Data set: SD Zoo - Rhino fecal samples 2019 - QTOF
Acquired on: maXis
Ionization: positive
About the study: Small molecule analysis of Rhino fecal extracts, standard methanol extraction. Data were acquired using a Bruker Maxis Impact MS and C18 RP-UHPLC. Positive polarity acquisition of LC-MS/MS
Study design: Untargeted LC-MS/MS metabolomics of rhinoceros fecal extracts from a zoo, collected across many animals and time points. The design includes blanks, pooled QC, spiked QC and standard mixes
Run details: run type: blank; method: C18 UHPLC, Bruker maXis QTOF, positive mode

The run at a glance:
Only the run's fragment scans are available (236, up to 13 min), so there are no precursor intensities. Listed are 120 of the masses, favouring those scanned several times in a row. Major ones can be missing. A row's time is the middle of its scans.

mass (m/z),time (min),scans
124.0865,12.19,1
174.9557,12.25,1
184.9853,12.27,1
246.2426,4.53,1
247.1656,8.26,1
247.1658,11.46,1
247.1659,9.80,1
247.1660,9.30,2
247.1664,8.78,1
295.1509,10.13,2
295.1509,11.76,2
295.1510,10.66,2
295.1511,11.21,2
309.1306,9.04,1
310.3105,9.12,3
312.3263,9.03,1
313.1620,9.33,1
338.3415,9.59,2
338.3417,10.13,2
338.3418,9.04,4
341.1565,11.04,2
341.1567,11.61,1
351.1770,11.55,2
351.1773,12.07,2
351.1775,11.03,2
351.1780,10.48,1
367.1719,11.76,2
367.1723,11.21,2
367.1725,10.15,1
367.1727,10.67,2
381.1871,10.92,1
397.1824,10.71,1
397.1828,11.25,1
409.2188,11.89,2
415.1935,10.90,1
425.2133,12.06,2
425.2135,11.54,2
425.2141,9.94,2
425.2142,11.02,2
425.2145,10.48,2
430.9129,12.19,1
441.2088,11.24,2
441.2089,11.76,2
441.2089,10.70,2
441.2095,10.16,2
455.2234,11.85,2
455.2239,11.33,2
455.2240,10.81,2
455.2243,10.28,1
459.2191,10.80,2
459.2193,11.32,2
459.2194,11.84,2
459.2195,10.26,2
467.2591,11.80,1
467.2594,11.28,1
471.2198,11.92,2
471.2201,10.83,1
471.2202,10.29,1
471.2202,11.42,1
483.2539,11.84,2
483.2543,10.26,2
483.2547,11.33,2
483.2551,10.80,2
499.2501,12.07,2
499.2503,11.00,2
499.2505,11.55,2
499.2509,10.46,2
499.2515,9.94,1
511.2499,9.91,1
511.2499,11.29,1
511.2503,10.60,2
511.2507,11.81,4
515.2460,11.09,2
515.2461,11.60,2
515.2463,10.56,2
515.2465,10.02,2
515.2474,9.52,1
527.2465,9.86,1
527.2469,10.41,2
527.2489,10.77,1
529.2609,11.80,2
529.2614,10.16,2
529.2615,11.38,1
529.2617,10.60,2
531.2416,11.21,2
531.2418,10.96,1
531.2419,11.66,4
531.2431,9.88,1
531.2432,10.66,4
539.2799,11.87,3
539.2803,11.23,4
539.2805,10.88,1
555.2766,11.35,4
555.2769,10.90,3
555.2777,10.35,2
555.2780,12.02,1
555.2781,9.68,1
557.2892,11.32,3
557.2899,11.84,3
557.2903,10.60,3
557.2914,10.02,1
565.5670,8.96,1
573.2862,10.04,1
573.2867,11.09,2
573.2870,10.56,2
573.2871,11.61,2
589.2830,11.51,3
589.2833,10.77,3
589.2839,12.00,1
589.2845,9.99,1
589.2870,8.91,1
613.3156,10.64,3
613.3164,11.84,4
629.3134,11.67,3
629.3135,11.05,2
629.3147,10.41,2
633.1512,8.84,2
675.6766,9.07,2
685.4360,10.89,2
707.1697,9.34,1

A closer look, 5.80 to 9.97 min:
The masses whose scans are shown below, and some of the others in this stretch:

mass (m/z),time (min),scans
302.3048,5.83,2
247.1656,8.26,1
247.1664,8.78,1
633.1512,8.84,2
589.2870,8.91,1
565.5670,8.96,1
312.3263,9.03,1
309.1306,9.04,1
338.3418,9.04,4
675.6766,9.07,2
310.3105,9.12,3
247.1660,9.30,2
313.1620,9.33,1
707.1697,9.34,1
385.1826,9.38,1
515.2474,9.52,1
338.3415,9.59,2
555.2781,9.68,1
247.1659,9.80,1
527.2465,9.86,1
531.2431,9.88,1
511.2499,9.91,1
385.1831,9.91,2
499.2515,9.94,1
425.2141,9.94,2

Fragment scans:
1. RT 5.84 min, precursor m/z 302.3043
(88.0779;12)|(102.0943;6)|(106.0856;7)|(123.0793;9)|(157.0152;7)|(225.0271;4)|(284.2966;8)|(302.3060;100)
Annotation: The ion is C18H40NO2+.

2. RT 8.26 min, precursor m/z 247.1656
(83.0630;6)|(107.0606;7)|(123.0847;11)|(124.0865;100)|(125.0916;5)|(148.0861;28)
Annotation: Ion formula probably C12H19N6+.
Fragment ions:
  m/z 148.0861 C8H10N3+ (C4H9N3 lost)
  m/z 124.0865 C6H10N3+
  m/z 107.0606 C6H7N2+

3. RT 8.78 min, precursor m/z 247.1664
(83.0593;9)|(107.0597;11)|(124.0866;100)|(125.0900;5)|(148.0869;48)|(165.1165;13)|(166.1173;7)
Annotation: Ion formula probably C12H19N6+.
Fragment ions:
  m/z 148.0869 C8H10N3+ (C4H9N3 lost)
  m/z 124.0866 C6H10N3+
  m/z 107.0597 C6H7N2+
  m/z 83.0593 C4H7N2+

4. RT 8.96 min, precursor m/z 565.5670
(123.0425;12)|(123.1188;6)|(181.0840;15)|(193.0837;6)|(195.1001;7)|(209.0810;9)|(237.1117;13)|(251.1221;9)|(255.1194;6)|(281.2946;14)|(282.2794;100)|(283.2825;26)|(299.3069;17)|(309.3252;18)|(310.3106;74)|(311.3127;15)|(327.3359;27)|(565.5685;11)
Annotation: Ion formula probably C36H73N2O2+.
Fragment ions:
  m/z 565.5685 C36H73N2O2+ precursor
  m/z 327.3359 C20H43N2O+
  m/z 310.3106 C20H40NO+
  m/z 309.3252 C20H41N2+
  m/z 299.3069 C18H39N2O+
  m/z 282.2794 C18H36NO+
  m/z 281.2946 C18H37N2+
Chance of each structure for C36H72N2O2 [M+H]+:
  N-[2-(hexadecanoylamino)ethyl]octadecanamide, CCCCCCCCCCCCCCCCCC(=O)NCCNC(=O)CCCCCCCCCCCCCCC: 31%
  N-[4-(hexadecanoylamino)butyl]hexadecanamide, CCCCCCCCCCCCCCCC(=O)NCCCCNC(=O)CCCCCCCCCCCCCCC: 8%
  other: 61%

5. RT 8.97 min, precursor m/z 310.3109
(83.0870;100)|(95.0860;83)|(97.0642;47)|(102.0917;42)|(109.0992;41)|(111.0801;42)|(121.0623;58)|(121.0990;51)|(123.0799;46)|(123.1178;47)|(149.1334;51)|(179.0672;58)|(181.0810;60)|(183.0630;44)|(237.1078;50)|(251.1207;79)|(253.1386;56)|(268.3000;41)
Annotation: Ion formula probably C20H40NO+.

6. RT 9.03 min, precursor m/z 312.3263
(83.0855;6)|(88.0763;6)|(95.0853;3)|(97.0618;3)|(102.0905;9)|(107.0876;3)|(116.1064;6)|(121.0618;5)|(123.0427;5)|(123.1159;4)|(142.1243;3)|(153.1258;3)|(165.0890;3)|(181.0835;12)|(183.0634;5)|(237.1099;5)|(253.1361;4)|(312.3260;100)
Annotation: Ion formula probably C20H42NO+.

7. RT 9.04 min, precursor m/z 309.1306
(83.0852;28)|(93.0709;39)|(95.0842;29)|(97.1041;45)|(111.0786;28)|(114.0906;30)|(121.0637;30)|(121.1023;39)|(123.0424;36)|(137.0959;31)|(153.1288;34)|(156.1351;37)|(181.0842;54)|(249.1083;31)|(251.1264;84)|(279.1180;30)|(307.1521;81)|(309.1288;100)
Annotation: Ion formula probably C14H22NaO6+. This scan alone may not settle the call.
Fragment ions:
  m/z 309.1288 C14H22NaO6+ precursor
  m/z 249.1083 C12H18NaO4+ (C2H4O2 lost)
  m/z 137.0959 C9H13O+
  m/z 121.1023 C9H13+
  m/z 111.0786 C5H12NaO+
  m/z 93.0709 C7H9+
  m/z 83.0852 C6H11+

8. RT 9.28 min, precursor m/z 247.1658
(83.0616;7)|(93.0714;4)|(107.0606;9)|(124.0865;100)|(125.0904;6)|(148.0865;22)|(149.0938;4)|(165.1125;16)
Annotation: Ion formula probably C12H19N6+.
Fragment ions:
  m/z 165.1125 C8H13N4+ (C4H6N2 lost)
  m/z 148.0865 C8H10N3+ (C4H9N3 lost)
  m/z 124.0865 C6H10N3+
  m/z 107.0606 C6H7N2+
  m/z 83.0616 C4H7N2+

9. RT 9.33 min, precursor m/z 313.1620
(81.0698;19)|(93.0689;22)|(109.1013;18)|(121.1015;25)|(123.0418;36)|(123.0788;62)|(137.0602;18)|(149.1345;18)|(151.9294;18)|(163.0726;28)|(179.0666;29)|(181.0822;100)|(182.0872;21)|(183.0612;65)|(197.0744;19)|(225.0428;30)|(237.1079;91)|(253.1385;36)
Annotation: Likely formula C14H26O6 ([M+Na]+, ion C14H26NaO6+). This scan alone may not settle the call.
Fragment ions:
  m/z 123.0788 C6H12NaO+
  m/z 121.1015 C9H13+
  m/z 109.1013 C8H13+
  m/z 81.0698 C6H9+

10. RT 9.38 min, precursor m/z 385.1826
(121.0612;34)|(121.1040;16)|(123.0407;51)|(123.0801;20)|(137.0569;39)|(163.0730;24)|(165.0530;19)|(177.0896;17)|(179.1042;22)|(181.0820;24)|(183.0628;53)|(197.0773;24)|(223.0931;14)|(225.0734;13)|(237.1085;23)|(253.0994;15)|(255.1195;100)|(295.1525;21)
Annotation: Ion formula probably C17H30NaO8+.
Fragment ions:
  m/z 225.0734 C9H14NaO5+
  m/z 123.0801 C8H11O+

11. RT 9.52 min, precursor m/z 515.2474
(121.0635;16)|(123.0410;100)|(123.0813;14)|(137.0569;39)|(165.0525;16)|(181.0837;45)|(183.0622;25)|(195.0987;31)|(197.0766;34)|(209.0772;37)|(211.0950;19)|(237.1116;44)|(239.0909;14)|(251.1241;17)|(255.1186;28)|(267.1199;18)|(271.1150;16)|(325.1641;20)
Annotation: Ion formula probably C23H40NaO11+. This scan alone may not settle the call.
Fragment ions:
  m/z 271.1150 C11H20NaO6+
  m/z 251.1241 C12H20NaO4+
  m/z 123.0813 C8H11O+

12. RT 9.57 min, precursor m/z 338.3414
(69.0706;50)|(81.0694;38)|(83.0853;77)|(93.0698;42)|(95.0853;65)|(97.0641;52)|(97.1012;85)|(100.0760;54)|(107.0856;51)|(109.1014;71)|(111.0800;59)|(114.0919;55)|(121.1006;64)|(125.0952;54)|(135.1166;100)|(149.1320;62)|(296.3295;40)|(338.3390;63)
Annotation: Likely formula C22H43NO ([M+H]+, ion C22H44NO+). Likely class: Fatty Acyls.
Fragment ions:
  m/z 338.3390 C22H44NO+ precursor
  m/z 296.3295 C20H42N+ (C2H2O lost)
  m/z 149.1320 C11H17+
  m/z 135.1166 C10H15+
  m/z 125.0952 C8H13O+
  m/z 121.1006 C9H13+
  m/z 114.0919 C6H12NO+
  m/z 111.0800 C7H11O+
  m/z 109.1014 C8H13+
  m/z 107.0856 C8H11+
  m/z 100.0760 C5H10NO+
  m/z 97.1012 C7H13+
  m/z 97.0641 C6H9O+
  m/z 95.0853 C7H11+
  m/z 93.0698 C7H9+
  m/z 83.0853 C6H11+
  m/z 81.0694 C6H9+
  m/z 69.0706 C5H9+

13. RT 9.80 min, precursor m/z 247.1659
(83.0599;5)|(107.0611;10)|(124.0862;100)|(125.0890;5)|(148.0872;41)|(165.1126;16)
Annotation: Ion formula probably C12H19N6+.
Fragment ions:
  m/z 165.1126 C8H13N4+ (C4H6N2 lost)
  m/z 148.0872 C8H10N3+ (C4H9N3 lost)
  m/z 124.0862 C6H10N3+
  m/z 107.0611 C6H7N2+
  m/z 83.0599 C4H7N2+

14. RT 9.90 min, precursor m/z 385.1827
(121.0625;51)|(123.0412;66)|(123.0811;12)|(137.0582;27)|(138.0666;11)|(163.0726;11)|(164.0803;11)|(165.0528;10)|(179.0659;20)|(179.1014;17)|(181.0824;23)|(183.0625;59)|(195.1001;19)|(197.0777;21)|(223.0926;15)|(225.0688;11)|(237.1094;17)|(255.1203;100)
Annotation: Ion formula probably C17H30NaO8+.
Fragment ions:
  m/z 123.0811 C8H11O+

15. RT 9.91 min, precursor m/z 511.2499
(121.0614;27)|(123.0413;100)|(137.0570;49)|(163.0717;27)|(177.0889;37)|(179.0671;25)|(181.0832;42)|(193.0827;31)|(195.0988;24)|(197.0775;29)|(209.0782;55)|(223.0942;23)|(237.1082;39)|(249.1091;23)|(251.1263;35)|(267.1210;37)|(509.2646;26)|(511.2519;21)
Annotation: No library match. Candidate ion formulas, none certain: C24H40NaO10+, score 0.10.

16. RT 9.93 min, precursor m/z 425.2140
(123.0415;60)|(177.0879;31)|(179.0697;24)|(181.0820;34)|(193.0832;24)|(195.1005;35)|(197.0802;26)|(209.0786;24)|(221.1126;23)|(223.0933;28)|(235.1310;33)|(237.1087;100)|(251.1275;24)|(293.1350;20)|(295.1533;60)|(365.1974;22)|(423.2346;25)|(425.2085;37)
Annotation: Likely formula C20H34O8 ([M+Na]+, ion C20H34NaO8+).
Fragment ions:
  m/z 365.1974 C20H29O6+
  m/z 293.1350 C14H22NaO5+

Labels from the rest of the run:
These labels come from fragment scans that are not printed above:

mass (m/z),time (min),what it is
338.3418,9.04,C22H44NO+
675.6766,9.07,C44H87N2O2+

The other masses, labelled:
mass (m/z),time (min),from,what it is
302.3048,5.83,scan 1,probably C18H40NO2+
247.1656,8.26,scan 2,tentatively C12H19N6+
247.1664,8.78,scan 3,tentatively C12H19N6+
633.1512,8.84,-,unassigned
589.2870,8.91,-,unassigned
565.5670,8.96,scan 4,tentatively C36H73N2O2+
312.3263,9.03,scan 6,tentatively C20H42NO+
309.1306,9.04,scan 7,tentatively C14H22NaO6+
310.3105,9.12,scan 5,tentatively C20H40NO+
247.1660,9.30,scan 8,tentatively C12H19N6+
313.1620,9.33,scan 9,probably C14H26O6 [M+Na]+
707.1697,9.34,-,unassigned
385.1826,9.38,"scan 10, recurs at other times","tentatively C17H30NaO8+ (perhaps background, or a peak's tail)"
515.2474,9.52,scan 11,tentatively C23H40NaO11+
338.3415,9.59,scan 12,probably C22H43NO [M+H]+
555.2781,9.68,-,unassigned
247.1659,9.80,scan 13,tentatively C12H19N6+
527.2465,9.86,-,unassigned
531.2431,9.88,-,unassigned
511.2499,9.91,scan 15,unassigned
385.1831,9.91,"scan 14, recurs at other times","tentatively C17H30NaO8+ (perhaps background, or a peak's tail)"
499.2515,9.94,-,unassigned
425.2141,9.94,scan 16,probably C20H34O8 [M+Na]+